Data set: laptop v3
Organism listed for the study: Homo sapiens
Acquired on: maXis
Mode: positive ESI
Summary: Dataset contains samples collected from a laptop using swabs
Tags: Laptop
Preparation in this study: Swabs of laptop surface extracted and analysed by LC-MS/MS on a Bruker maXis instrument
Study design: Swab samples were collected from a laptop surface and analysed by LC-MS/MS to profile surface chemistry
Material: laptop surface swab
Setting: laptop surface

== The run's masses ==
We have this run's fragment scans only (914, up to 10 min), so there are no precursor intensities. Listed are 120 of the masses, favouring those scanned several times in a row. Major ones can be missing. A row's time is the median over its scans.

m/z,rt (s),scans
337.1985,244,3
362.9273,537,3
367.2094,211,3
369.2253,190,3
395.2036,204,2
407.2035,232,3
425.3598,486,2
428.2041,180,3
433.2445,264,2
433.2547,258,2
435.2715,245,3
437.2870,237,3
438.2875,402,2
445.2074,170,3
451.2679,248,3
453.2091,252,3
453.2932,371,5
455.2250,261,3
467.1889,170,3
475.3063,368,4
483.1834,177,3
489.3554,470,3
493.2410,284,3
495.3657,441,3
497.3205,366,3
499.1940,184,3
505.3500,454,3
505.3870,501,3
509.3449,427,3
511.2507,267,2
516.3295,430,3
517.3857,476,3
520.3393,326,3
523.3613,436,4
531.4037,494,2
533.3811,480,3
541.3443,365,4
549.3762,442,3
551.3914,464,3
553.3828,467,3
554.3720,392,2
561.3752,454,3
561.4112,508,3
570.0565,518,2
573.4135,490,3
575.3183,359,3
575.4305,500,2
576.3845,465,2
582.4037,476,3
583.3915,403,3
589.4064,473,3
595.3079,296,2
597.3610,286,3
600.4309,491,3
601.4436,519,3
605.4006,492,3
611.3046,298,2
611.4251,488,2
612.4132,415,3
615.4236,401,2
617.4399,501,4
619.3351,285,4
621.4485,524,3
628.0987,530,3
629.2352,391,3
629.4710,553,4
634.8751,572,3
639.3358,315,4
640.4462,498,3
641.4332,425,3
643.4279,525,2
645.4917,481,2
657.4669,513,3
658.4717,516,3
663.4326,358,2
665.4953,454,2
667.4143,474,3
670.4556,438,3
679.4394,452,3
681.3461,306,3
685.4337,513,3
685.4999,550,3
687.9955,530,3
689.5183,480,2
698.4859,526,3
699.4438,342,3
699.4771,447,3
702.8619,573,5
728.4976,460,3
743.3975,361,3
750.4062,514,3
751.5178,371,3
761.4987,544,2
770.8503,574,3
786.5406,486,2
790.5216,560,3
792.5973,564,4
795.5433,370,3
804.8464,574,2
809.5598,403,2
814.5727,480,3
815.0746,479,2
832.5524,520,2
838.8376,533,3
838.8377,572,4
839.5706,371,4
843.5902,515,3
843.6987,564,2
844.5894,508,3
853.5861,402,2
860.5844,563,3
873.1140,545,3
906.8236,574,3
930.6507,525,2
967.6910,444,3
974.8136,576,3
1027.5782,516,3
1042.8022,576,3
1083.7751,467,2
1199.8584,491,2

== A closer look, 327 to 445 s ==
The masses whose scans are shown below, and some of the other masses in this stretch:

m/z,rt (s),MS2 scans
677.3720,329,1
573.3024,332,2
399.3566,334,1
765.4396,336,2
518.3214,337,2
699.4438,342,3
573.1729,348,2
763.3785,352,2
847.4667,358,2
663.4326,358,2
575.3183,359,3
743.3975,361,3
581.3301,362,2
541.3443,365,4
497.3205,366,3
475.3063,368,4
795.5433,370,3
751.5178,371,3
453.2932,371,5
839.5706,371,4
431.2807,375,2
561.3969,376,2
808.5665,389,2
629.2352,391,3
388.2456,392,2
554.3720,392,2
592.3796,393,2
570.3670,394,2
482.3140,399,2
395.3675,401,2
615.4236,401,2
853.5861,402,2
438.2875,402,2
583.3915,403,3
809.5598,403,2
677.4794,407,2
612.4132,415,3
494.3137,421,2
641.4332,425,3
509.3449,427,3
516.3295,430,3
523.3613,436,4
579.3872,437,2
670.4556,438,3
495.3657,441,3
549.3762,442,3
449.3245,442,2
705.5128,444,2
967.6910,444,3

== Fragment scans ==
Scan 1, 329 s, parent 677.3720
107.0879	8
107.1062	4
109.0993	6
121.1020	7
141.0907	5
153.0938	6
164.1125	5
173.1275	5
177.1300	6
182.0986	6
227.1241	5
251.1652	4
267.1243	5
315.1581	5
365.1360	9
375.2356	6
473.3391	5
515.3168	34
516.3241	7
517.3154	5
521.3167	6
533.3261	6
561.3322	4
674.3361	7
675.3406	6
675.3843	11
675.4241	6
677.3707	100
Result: Best ion formula, uncertain: C31H58NaO14+.

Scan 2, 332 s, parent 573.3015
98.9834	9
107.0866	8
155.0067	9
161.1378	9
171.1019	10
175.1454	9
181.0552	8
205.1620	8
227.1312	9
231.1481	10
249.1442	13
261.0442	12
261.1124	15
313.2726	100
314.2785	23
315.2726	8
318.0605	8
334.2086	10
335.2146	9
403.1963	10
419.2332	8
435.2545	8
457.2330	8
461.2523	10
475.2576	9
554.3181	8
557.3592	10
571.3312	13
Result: Tentatively the lipid LPI 16:0 (C25H49O12P, [M+H]+). A better scan would help confirm this.
Fragment ions:
  461.2523 = C19H42O10P+
  457.2330 = C23H38O7P+
  313.2726 = C19H37O3+
  261.1124 = C15H17O4+
  171.1019 = C9H15O3+
  98.9834 = H4O4P+

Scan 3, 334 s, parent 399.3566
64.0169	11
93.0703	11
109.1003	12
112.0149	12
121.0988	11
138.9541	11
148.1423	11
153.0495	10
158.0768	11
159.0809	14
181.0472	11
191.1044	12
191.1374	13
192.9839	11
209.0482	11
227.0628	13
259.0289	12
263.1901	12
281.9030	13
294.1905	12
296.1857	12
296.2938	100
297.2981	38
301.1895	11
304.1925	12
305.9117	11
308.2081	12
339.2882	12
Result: The ion is C23H47N2O3+. A better scan would help confirm this. Some main peaks are unassigned, so the spectrum may be mixed.

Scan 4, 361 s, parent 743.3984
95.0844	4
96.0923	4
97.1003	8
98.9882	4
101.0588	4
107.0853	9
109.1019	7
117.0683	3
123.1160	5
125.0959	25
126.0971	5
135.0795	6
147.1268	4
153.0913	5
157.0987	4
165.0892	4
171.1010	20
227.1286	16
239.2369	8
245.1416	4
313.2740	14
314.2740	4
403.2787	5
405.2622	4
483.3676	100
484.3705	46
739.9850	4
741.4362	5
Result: Tentatively the lipid PI 25:1;O2 (C34H63O15P, [M+H]+).
Fragment ions:
  483.3676 = C28H51O6+
  313.2740 = C19H37O3+
  239.2369 = C16H31O+
  227.1286 = C12H19O4+
  171.1010 = C9H15O3+
  153.0913 = C9H13O2+
  135.0795 = C9H11O+
  125.0959 = C8H13O+
  123.1160 = C9H15+
  109.1019 = C8H13+
  107.0853 = C8H11+
  97.1003 = C7H13+

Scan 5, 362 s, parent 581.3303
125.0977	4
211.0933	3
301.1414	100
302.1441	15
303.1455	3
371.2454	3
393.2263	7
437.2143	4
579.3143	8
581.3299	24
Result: Best ion formula, uncertain: C29H50NaO10+.
Fragment ions:
  581.3299 = C29H50NaO10+ (precursor)
  437.2143 = C21H34NaO8+

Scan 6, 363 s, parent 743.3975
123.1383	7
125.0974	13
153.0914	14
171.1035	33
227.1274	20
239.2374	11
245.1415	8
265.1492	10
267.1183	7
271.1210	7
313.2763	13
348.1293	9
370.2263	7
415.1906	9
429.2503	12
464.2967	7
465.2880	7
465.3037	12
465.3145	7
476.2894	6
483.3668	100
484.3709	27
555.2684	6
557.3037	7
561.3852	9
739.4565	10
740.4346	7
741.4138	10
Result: Probably PI 25:1;O2, C34H63O15P, as [M+H]+. A better scan would help confirm this.
Fragment ions:
  483.3668 = C28H51O6+
  465.3037 = C23H45O9+
  429.2503 = C22H37O8+
  267.1183 = C21H15+
  239.2374 = C16H31O+
  227.1274 = C12H19O4+
  153.0914 = C9H13O2+

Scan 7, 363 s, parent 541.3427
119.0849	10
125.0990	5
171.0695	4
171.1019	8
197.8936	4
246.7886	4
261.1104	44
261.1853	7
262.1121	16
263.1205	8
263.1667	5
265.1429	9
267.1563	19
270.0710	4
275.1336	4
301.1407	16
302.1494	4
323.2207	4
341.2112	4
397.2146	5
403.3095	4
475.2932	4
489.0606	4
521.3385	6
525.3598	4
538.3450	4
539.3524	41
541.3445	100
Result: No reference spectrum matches. No formula scored well. Precursor loses HF to 521.3385. By mass alone: 171.1019 C9H15O3+, 119.0849 C9H11+.

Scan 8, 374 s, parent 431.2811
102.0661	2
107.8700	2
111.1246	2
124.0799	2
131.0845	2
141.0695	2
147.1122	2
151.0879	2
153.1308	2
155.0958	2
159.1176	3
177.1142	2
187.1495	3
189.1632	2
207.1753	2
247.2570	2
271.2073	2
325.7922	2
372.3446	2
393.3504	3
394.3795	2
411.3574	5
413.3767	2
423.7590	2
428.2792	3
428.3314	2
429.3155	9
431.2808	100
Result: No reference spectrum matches. No formula scored well. By mass alone: 159.1176 C12H15+, 147.1122 C6H15N2O2+, 141.0695 C11H9+.

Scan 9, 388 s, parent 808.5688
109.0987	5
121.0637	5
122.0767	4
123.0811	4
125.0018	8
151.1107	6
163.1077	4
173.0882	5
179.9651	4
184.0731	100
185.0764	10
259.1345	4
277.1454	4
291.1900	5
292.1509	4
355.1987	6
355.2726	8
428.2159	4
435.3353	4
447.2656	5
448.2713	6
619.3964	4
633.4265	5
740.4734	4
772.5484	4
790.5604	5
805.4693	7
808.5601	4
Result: Likely formula C42H82NO11P ([M+H]+, ion C42H83NO11P+).
Fragment ions:
  808.5601 = C42H83NO11P+ (precursor)
  790.5604 = C42H81NO10P+
  772.5484 = C42H79NO9P+
  619.3964 = C32H60O9P+
  184.0731 = C5H15NO4P+
  151.1107 = C10H15O+
  121.0637 = C8H9O+
Chance of each structure:
  CCCCCCCCCCCCCCCC(=O)OCC(COP(=O)([O-])OCC[N+](C)(C)C)OC(=O)CCCCCCCC1OOC(CCCCCCCC)O1 as [M+H]+ 0.44
  CCCCCCCCCCCCCCCC(=O)OCC(COP(=O)(O)OCC[N+](C)(C)C)OC(=O)CCCCCCCC1OOOC1CCCCCCCC as [M]+ 0.05
  other 0.51

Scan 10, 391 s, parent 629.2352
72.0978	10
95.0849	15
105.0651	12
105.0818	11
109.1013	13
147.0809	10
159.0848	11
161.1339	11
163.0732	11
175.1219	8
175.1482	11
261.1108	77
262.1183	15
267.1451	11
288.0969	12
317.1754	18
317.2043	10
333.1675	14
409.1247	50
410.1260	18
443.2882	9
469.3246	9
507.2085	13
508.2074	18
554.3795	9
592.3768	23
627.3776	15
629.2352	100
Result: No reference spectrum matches. No formula scored well. By mass alone: 109.1013 C8H13+, 105.0651 C3H9N2O2+, 95.0849 C7H11+.

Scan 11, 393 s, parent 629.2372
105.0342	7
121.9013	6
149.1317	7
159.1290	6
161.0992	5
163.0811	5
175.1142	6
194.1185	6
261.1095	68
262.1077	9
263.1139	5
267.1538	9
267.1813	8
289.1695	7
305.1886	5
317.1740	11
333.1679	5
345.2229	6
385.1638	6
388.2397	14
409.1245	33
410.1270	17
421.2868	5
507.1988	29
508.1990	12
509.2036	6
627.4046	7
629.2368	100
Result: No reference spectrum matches. No formula scored well. By mass alone: 149.1317 C11H17+.

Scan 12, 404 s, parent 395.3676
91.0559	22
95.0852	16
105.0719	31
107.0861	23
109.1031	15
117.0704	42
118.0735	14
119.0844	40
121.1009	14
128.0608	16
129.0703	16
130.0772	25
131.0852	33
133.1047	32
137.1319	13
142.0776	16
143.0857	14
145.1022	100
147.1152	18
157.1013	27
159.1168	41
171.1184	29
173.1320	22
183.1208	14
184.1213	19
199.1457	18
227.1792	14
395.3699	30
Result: Likely formula C29H50O2 ([M+H-2H2O]+, ion C29H47+). A better scan would help confirm this.
Fragment ions:
  395.3699 = C29H47+ (precursor)
  227.1792 = C17H23+
  173.1320 = C13H17+
  159.1168 = C12H15+
  157.1013 = C12H13+
  145.1022 = C11H13+
  143.0857 = C11H11+
  142.0776 = C11H10+•
  137.1319 = C10H17+
  131.0852 = C10H11+
  130.0772 = C10H10+•
  129.0703 = C10H9+
  121.1009 = C9H13+
  117.0704 = C9H9+
  107.0861 = C8H11+
  95.0852 = C7H11+

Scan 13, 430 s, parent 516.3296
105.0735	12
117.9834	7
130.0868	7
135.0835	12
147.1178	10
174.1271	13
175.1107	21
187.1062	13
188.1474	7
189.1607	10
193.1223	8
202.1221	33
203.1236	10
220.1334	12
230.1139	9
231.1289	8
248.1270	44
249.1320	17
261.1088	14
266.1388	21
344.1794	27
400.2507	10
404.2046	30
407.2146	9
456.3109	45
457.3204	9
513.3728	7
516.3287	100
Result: Likely formula C28H47NO6 ([M+Na]+, ion C28H47NNaO6+). A better scan would help confirm this.
Fragment ions:
  516.3287 = C28H47NNaO6+ (precursor)
  457.3204 = C28H43NO4+•
  404.2046 = C20H31NNaO6+
  266.1388 = C14H20NO4+
  261.1088 = C13H18NaO4+
  230.1139 = C12H17NNaO2+
  220.1334 = C13H18NO2+
  202.1221 = C13H16NO+
  193.1223 = C12H17O2+
  175.1107 = C12H15O+
  174.1271 = C12H16N+
  130.0868 = C6H12NO2+

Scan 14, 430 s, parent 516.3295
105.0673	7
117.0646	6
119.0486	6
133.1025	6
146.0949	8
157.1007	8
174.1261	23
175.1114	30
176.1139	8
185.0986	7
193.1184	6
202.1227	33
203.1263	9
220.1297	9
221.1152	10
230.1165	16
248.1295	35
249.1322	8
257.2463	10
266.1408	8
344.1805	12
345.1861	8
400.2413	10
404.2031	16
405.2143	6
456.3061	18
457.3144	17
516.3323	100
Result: Likely formula C28H47NO6 ([M+Na]+, ion C28H47NNaO6+). A better scan would help confirm this.
Fragment ions:
  516.3323 = C28H47NNaO6+ (precursor)
  457.3144 = C26H44NNaO4+•
  456.3061 = C26H43NNaO4+
  405.2143 = C20H32NNaO6+•
  404.2031 = C20H31NNaO6+
  257.2463 = C16H33O2+
  248.1295 = C14H18NO3+
  221.1152 = C11H18NaO3+
  220.1297 = C11H19NNaO2+
  202.1227 = C13H16NO+
  175.1114 = C12H15O+
  174.1261 = C10H17NNa+
  157.1007 = C12H13+
  146.0949 = C8H13NNa+
  119.0486 = C8H7O+

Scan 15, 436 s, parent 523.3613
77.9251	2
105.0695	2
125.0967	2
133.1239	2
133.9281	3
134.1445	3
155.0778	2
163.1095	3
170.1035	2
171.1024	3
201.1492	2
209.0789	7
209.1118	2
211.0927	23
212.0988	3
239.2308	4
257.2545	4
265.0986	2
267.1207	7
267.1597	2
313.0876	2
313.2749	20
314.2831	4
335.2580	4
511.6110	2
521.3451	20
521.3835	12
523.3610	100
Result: Best ion formula, uncertain: C28H52NaO7+.
Fragment ions:
  523.3610 = C28H52NaO7+ (precursor)
  335.2580 = C21H35O3+
  313.2749 = C19H37O3+
  267.1597 = C15H23O4+
  267.1207 = C12H20NaO5+
  211.0927 = C9H16NaO4+
  209.0789 = C9H14NaO4+
  201.1492 = C11H21O3+
  171.1024 = C9H15O3+
  163.1095 = C9H16NaO+
  125.0967 = C8H13O+
  105.0695 = C8H9+

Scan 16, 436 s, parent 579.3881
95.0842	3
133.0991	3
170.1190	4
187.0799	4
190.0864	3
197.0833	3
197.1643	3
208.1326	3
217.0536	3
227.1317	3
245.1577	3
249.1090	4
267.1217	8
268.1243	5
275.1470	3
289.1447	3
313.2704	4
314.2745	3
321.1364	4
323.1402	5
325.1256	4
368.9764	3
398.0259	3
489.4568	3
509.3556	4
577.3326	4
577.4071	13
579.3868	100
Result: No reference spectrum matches. No formula scored well.

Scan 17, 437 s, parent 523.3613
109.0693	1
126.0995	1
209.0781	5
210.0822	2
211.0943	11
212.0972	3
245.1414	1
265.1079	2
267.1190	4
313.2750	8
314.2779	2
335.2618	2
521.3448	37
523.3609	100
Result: The ion is C28H52NaO7+.

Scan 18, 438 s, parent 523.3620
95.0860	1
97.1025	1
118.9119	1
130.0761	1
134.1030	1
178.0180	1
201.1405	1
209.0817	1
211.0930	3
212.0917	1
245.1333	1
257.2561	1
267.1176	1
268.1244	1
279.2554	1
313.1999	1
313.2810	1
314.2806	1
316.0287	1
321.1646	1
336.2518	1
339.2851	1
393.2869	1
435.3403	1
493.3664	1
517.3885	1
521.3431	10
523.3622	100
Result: The ion is C28H52NaO7+. A better scan would help confirm this.

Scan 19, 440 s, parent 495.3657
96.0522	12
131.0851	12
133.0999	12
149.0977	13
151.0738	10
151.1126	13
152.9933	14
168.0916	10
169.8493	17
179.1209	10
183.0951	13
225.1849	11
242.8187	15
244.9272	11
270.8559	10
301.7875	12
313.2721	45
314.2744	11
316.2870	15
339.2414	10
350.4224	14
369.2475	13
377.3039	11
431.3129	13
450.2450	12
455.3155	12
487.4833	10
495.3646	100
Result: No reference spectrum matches. No formula scored well. By mass alone: 151.1126 C10H15O+, 131.0851 C10H11+.

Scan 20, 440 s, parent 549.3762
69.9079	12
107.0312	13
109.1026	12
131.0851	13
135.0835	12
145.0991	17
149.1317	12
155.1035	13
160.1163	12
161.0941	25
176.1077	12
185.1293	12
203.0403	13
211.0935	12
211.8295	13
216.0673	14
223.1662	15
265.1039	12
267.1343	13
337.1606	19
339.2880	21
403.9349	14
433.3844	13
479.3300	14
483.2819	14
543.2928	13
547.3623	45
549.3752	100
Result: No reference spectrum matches. No formula scored well. By mass alone: 149.1317 C11H17+, 131.0851 C10H11+.

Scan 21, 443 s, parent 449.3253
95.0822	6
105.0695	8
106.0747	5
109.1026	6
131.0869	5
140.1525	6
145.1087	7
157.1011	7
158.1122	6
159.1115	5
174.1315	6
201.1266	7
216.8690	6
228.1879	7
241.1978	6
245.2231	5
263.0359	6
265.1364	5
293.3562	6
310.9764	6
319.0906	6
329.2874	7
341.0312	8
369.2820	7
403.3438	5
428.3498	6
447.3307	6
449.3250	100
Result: Best ion formula, uncertain: C27H45O5+.

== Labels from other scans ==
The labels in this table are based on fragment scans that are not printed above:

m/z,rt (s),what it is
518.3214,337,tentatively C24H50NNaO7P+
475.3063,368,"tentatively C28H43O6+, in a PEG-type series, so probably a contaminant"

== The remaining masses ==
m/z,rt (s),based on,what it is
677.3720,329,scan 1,tentatively C31H58NaO14+
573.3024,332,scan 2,"tentatively LPI 16:0, C25H49O12P [M+H]+"
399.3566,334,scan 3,probably C23H47N2O3+ (the spectrum may be mixed)
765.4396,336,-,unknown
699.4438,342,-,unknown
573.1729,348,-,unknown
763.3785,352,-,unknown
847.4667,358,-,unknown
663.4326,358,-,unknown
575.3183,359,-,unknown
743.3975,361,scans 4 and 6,"likely PI 25:1;O2, C34H63O15P [M+H]+"
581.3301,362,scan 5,tentatively C29H50NaO10+
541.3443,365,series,"likely an ethoxylated polymer, one of a series 44.026 Da apart in neutral mass"
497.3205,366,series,"likely an ethoxylated polymer, one of a series 44.026 Da apart in neutral mass"
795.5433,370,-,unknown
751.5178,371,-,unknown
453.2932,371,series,"likely an ethoxylated polymer, one of a series 44.026 Da apart in neutral mass"
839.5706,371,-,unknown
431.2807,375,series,"likely an ethoxylated polymer, one of a series 44.026 Da apart in neutral mass"
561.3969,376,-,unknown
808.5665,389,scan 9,probably C42H82NO11P [M+H]+
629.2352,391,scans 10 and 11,unknown
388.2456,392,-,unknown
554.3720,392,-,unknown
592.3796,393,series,"likely an ethoxylated polymer, one of a series 44.026 Da apart in neutral mass"
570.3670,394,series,"likely an ethoxylated polymer, one of a series 44.026 Da apart in neutral mass"
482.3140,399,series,"likely an ethoxylated polymer, one of a series 44.026 Da apart in neutral mass"
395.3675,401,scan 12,probably C29H50O2 [M+H-2H2O]+
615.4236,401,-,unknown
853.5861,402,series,"likely an ethoxylated polymer, one of a series 44.026 Da apart in neutral mass"
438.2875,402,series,"likely an ethoxylated polymer, one of a series 44.026 Da apart in neutral mass"
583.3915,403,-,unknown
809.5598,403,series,"likely an ethoxylated polymer, one of a series 44.026 Da apart in neutral mass"
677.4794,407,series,"likely an ethoxylated polymer, one of a series 44.026 Da apart in neutral mass"
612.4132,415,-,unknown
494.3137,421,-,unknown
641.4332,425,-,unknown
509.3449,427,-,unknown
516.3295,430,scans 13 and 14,probably C28H47NO6 [M+Na]+
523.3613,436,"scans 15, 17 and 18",tentatively C28H52NaO7+
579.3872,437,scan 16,unknown
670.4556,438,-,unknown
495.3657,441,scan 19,unknown
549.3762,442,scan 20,unknown
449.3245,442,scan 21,tentatively C27H45O5+
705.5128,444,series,"likely an ethoxylated polymer, one of a series 44.026 Da apart in neutral mass"
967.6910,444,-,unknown